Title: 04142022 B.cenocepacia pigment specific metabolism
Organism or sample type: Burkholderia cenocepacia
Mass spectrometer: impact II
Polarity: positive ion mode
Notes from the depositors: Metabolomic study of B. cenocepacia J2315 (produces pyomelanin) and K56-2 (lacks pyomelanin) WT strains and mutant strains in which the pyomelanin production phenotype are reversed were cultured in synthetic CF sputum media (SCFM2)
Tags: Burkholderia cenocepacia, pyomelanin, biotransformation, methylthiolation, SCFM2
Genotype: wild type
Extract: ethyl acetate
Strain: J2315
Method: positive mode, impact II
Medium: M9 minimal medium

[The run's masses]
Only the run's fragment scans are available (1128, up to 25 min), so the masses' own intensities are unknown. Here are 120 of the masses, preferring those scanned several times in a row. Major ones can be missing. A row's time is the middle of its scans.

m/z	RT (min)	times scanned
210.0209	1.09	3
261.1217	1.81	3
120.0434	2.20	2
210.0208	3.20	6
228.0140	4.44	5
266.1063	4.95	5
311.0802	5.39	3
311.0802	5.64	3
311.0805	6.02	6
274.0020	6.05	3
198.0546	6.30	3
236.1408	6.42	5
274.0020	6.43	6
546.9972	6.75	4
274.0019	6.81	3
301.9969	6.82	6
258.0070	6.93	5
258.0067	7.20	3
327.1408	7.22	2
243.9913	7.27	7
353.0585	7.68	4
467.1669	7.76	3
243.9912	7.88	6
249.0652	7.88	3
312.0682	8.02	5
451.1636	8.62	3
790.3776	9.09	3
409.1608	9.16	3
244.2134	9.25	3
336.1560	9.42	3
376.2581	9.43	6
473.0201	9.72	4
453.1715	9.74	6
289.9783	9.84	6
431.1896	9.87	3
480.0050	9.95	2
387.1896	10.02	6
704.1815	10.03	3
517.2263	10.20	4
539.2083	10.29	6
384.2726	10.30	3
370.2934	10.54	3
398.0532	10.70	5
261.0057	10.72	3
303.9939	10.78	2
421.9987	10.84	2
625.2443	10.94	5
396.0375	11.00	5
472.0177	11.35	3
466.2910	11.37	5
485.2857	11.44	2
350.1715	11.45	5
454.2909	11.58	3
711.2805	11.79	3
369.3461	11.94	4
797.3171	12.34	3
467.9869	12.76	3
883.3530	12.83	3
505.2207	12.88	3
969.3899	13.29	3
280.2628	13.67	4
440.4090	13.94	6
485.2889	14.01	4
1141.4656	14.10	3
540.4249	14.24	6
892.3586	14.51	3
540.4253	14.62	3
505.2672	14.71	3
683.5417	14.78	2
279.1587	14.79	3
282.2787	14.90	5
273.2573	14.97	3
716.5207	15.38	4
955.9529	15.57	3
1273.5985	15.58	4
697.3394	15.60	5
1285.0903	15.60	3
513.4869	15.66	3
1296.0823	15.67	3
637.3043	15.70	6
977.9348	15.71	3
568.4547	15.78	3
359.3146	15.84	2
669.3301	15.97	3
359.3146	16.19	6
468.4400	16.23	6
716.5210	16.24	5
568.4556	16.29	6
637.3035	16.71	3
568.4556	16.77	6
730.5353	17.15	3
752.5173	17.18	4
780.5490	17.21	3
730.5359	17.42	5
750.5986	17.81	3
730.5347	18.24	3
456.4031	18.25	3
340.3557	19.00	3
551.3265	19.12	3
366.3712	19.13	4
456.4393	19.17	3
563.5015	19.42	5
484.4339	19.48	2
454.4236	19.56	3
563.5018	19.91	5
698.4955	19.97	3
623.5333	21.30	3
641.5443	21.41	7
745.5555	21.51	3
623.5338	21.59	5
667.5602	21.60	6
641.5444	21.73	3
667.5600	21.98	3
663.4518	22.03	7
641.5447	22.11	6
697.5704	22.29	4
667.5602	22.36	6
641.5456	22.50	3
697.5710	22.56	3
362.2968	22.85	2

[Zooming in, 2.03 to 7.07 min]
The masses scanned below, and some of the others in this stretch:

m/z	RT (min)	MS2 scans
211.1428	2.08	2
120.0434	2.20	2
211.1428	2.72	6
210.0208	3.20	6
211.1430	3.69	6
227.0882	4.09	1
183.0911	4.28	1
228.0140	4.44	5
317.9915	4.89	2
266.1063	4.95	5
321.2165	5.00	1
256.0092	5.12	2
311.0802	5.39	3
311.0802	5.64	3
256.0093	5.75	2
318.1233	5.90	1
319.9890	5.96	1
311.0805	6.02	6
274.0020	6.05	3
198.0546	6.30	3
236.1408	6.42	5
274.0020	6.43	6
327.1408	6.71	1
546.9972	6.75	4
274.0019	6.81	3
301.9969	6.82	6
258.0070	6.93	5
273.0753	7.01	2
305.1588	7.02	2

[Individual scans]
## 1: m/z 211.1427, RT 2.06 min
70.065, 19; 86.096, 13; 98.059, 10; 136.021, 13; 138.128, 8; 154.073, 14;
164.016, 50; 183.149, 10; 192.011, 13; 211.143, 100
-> Composition C11H19N2O2+; not identified further.

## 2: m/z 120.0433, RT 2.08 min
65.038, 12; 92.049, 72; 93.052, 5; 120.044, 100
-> Mass differences fit CO to 92.049. Likely 2-Aminobenzoic acid, Nc1ccccc1C(=O)O (C7H7NO2, [M+H-H2O]+). Confidence 0.74.
Structure candidates for C7H7NO2 [M+H-H2O]+, most likely first: 2-Aminobenzoic acid, Nc1ccccc1C(=O)O: 0.74 | not listed: 0.26

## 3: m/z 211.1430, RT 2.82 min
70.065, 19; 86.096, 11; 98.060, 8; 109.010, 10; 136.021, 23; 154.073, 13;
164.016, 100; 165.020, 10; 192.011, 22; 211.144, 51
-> Assigned product ions: 98.060 C5H8NO+, 86.096 C5H12N+, 70.065 C4H8N+. Composition C11H19N2O2+; not identified further. Some main peaks are unassigned, so the spectrum may be mixed.

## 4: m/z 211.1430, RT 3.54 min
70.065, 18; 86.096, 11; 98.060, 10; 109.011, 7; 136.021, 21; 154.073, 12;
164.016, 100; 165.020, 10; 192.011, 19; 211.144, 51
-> Composition C11H19N2O2+; not identified further. Some main peaks are unassigned, so the spectrum may be mixed.

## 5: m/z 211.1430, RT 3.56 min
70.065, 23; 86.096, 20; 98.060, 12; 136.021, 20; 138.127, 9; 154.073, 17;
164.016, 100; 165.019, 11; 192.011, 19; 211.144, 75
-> Peaks explained: 86.096 C5H12N+, 70.065 C4H8N+. Composition C11H19N2O2+; not identified further.

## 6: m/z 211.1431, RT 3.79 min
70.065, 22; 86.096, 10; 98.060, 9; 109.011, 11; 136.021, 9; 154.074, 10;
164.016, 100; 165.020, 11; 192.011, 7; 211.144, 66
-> Fragments: 98.060 C5H8NO+, 86.096 C5H12N+, 70.065 C4H8N+. Composition C11H19N2O2+; not identified further.

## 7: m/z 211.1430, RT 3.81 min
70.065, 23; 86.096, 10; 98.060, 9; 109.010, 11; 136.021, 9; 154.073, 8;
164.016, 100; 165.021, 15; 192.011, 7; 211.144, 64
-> Composition C11H19N2O2+; not identified further.

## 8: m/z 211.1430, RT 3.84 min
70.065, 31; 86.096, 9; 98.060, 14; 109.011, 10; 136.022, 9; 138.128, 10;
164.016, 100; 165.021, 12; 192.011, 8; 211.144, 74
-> Composition C11H19N2O2+; not identified further.

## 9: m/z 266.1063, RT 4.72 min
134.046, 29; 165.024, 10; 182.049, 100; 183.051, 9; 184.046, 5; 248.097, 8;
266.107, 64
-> Likely CSc1nc(NCC=C(C)CO)c2[nH]cnc2n1 (C11H15N5OS, [M+H]+). Confidence 0.73. Likely class: Imidazopyrimidines.
Structure candidates for C11H15N5OS [M+H]+, most likely first: CSc1nc(NCC=C(C)CO)c2[nH]cnc2n1: 0.73 | not listed: 0.27

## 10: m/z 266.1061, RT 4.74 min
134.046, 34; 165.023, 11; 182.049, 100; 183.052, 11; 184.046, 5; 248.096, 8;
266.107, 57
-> Likely CSc1nc(NCC=C(C)CO)c2[nH]cnc2n1 (C11H15N5OS, [M+H]+). Confidence 0.73. Likely class: Imidazopyrimidines.
Structure candidates for C11H15N5OS [M+H]+, most likely first: CSc1nc(NCC=C(C)CO)c2[nH]cnc2n1: 0.73 | not listed: 0.27

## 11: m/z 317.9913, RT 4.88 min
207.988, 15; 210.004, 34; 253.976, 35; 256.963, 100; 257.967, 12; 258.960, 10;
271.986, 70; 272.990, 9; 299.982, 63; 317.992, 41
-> Reads as inorganic or metal-containing ion. Confidence 0.80.

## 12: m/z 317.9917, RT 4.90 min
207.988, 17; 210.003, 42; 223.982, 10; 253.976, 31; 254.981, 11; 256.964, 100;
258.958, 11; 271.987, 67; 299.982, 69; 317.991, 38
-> Reads as inorganic or metal-containing ion. Confidence 0.80.

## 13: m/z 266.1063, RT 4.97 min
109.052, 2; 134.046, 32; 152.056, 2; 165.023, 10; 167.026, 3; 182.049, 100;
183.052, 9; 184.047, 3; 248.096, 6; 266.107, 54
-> Likely CSc1nc(NCC=C(C)CO)c2[nH]cnc2n1 (C11H15N5OS, [M+H]+). Confidence 0.73. Likely class: Imidazopyrimidines.
Structure candidates for C11H15N5OS [M+H]+, most likely first: CSc1nc(NCC=C(C)CO)c2[nH]cnc2n1: 0.73 | not listed: 0.27

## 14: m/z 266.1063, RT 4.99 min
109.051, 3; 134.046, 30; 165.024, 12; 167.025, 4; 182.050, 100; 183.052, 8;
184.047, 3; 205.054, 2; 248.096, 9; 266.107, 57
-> Likely CSc1nc(NCC=C(C)CO)c2[nH]cnc2n1 (C11H15N5OS, [M+H]+). Confidence 0.73. Likely class: Imidazopyrimidines.
Structure candidates for C11H15N5OS [M+H]+, most likely first: CSc1nc(NCC=C(C)CO)c2[nH]cnc2n1: 0.73 | not listed: 0.27

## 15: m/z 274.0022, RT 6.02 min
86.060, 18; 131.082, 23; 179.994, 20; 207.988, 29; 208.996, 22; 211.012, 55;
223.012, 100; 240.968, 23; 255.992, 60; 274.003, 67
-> Mass differences fit H2O to 255.992. Peaks explained: 255.992 C10H10NOS3+, 207.988 C9H6NOS2+, 179.994 C8H6NS2+. Ion C10H12NO2S3+, likely [M+H]+ of C10H11NO2S3; structure open. Confidence 0.89.

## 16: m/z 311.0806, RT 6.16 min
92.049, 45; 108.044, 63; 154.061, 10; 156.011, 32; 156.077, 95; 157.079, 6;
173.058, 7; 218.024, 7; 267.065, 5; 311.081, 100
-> Peaks explained: 156.077 C6H10N3O2+, 108.044 C6H6NO+, 92.049 C6H6N+. Neutral formula C12H14N4O4S ([M+H]+); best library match Sulfadimethoxine, SMILES COc1cc(NS(=O)(=O)c2ccc(N)cc2)nc(OC)n1. The isomer Sulfadoxine (COc1ncnc(NS(=O)(=O)c2ccc(N)cc2)c1OC) fits about as well. (Benzenoids > Benzene and substituted derivatives)

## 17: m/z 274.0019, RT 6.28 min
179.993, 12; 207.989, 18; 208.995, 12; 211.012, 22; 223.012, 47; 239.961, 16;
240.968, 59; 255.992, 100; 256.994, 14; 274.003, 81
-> Level 3: C10H11NO2S3 | [M+H]+ | 7-hydroxy-5,8-bis(methylsulanyl)-4H-1,4-benzothiazin-3-one or isomer | CSc1cc(O)c(SC)c2c1NC(=O)CS2. Class: Benzothiazines.

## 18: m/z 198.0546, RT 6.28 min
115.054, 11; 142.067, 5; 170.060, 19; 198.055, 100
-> Fragments: 170.060 C11H8NO+, 115.054 C9H7+. Ion C12H8NO2+, likely [M+H]+ of C12H7NO2; structure open. Confidence 0.96.

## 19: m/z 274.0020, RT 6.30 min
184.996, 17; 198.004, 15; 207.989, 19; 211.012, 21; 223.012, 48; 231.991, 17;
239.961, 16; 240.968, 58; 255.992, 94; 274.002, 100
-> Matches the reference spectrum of 7-hydroxy-5,8-bis(methylsulanyl)-4H-1,4-benzothiazin-3-one. Formula C10H11NO2S3, ion [M+H]+, structure C1(=O)CSc2c(c(SC)cc(O)c2SC)N1. (Benzothiazines)

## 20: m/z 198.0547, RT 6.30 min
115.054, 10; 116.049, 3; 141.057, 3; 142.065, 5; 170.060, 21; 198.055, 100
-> Ion C12H8NO2+, likely [M+H]+ of C12H7NO2; structure open. Confidence 0.96.

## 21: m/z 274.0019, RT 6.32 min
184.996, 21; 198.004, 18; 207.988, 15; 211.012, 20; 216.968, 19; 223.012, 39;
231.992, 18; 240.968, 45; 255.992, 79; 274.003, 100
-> Neutral losses: H2O (water) to 255.992. [M+H]+, C10H11NO2S3, C1Sc2c(c(SC)cc(O)c2SC)NC1=O, 7-hydroxy-5,8-bis(methylsulanyl)-4H-1,4-benzothiazin-3-one [level 2] No standard was run, so an isomer is possible. Compound class: Organoheterocyclic compounds / Benzothiazines.

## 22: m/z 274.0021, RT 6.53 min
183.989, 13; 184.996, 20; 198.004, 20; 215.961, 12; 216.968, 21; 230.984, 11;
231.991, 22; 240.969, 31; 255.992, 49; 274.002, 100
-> Neutral formula C10H11NO2S3 ([M+H]+); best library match 7-hydroxy-5,8-bis(methylsulanyl)-4H-1,4-benzothiazin-3-one, SMILES C1(=O)CSc2c(c(SC)cc(O)c2SC)N1. (Benzothiazines)

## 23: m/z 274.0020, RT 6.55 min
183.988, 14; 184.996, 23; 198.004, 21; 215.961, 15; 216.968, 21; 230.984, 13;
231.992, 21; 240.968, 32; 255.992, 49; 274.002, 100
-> Losses: H2O (water) to 255.992. Neutral formula C10H11NO2S3 ([M+H]+); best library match 7-hydroxy-5,8-bis(methylsulanyl)-4H-1,4-benzothiazin-3-one, SMILES CSc1cc(O)c(SC)c2c1NC(=O)CS2. Class: Organoheterocyclic compounds > Benzothiazines.

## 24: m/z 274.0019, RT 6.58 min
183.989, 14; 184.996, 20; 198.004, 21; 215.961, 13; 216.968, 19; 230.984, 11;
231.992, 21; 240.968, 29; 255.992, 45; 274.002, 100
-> Level 2: 7-hydroxy-5,8-bis(methylsulanyl)-4H-1,4-benzothiazin-3-one | C10H11NO2S3 | [M+H]+ | CSc1cc(O)c(SC)c2c1NC(=O)CS2. Compound class: Benzothiazines.

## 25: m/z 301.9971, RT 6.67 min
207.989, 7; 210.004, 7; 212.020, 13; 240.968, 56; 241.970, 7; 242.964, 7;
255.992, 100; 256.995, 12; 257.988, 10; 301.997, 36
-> Reads as metal adduct ion. Confidence 0.57.

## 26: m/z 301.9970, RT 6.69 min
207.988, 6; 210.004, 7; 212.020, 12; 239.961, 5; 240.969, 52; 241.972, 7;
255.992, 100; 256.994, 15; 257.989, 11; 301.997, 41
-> Reads as metal adduct ion. Confidence 0.57.

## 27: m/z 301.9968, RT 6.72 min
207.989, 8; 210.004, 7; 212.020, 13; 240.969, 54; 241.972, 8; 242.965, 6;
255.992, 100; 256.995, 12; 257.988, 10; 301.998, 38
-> Reads as metal adduct ion. Confidence 0.57.

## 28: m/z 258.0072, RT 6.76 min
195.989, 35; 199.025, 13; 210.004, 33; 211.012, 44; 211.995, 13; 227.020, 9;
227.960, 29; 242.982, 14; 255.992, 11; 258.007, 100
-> Ion C10H12NOS3+, likely [M+H]+ of C10H11NOS3; structure open. Confidence 0.96.

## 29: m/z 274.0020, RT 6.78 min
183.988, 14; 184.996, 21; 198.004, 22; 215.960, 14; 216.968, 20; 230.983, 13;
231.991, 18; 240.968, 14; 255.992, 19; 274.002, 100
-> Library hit: 7-hydroxy-5,8-bis(methylsulanyl)-4H-1,4-benzothiazin-3-one; C10H11NO2S3; [M+H]+; c12c(c(SC)cc(O)c1SC)NC(=O)CS2. (Organoheterocyclic compounds / Benzothiazines)

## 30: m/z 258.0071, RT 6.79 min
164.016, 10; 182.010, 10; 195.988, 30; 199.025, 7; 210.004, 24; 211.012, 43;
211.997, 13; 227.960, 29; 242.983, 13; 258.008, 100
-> Ion C10H12NOS3+, likely [M+H]+ of C10H11NOS3; structure open. Confidence 0.97.

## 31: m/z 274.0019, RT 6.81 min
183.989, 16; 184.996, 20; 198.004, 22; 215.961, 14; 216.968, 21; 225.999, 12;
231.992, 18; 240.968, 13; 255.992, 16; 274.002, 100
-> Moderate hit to 7-hydroxy-5,8-bis(methylsulanyl)-4H-1,4-benzothiazin-3-one, CSc1cc(O)c(SC)c2c1NC(=O)CS2; C10H11NO2S3 as [M+H]+. The formula is firmer than the structure. Compound class: Organoheterocyclic compounds / Benzothiazines.

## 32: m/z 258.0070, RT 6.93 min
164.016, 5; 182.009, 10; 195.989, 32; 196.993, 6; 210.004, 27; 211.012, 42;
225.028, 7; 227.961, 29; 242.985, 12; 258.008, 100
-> Ion C10H12NOS3+, likely [M+H]+ of C10H11NOS3; structure open. Confidence 0.98.

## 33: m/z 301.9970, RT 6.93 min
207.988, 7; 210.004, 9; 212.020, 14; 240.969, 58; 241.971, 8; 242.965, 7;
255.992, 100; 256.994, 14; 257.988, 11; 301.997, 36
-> Reads as metal adduct ion. Confidence 0.57.

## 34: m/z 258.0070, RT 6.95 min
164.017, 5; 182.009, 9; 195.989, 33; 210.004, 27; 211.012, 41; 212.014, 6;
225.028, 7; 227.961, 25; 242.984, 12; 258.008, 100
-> Ion C10H12NOS3+, likely [M+H]+ of C10H11NOS3; structure open. Confidence 0.98.

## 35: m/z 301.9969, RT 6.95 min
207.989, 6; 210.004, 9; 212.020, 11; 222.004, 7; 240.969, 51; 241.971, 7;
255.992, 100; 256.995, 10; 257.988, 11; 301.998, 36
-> Reads as metal adduct ion. Confidence 0.57.

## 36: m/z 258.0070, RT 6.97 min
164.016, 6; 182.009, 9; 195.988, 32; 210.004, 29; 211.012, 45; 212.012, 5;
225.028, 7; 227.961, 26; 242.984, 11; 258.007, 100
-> Assigned product ions: 227.961 C8H6NOS3+, 210.004 C9H8NOS2+, 195.988 C8H6NOS2+. Ion C10H12NOS3+, likely [M+H]+ of C10H11NOS3; structure open. Confidence 0.98.

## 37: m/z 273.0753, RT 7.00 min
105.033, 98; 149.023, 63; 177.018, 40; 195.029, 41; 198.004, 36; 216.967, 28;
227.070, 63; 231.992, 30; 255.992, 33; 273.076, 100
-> Mass differences fit CH2O2 to 227.070, C6H6 to 195.029. Ion C15H13O5+, likely [M+H]+ of C15H12O5; structure open.

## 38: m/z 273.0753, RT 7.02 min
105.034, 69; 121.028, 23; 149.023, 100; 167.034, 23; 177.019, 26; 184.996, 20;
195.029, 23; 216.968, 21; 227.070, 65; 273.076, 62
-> Ion C15H13O5+, likely [M+H]+ of C15H12O5; structure open. Confidence 0.99. Likely class: Benzene and substituted derivatives.

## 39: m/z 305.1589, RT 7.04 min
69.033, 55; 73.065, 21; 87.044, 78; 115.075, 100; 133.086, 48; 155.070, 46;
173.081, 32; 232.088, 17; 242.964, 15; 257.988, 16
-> [M+H]+ of C14H24O7; best candidate, uncertain: CCOC(=O)CC(C)OC(=O)CC(C)OC(=O)CC(C)O. Confidence 0.63.
Structure candidates for C14H24O7 [M+H]+, most likely first: CCOC(=O)CC(C)OC(=O)CC(C)OC(=O)CC(C)O: 0.63 | not listed: 0.37

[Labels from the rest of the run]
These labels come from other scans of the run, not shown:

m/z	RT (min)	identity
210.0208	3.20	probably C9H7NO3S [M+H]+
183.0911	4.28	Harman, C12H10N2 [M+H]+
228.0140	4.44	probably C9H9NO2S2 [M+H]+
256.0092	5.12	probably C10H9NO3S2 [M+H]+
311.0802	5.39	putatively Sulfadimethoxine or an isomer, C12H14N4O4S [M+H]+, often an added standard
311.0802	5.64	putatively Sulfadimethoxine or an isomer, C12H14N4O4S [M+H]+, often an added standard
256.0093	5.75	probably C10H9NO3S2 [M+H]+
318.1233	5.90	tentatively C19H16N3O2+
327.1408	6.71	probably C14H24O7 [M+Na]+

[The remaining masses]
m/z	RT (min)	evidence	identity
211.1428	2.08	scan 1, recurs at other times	probably C11H19N2O2+ (perhaps background, or a peak's tail)
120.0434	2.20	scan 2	likely 2-Aminobenzoic acid, C7H7NO2 [M+H-H2O]+
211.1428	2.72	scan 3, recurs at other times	probably C11H19N2O2+ (the spectrum may be mixed) (perhaps background, or a peak's tail)
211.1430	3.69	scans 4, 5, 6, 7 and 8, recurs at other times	probably C11H19N2O2+ (the spectrum may be mixed) (perhaps background, or a peak's tail)
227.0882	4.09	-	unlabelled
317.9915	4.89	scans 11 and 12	probably an inorganic or metal-containing ion
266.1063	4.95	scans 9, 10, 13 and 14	likely CSc1nc(NCC=C(C)CO)c2[nH]cnc2n1, C11H15N5OS [M+H]+
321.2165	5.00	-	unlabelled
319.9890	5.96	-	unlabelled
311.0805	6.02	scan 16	putatively Sulfadimethoxine or an isomer, C12H14N4O4S [M+H]+, often an added standard
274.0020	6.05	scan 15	probably C10H11NO2S3 [M+H]+
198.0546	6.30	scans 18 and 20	probably C12H7NO2 [M+H]+
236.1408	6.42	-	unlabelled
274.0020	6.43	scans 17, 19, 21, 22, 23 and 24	putatively 7-hydroxy-5,8-bis(methylsulanyl)-4H-1,4-benzothiazin-3-one, C10H11NO2S3 [M+H]+
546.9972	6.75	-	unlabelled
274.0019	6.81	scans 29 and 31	putatively 7-hydroxy-5,8-bis(methylsulanyl)-4H-1,4-benzothiazin-3-one, C10H11NO2S3 [M+H]+
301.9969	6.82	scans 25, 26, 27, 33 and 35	probably a metal adduct ion
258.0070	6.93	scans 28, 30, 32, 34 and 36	probably C10H11NOS3 [M+H]+
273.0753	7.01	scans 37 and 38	probably C15H12O5 [M+H]+
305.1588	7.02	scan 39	tentatively CCOC(=O)CC(C)OC(=O)CC(C)OC(=O)CC(C)O, C14H24O7 [M+H]+, usually a lab contaminant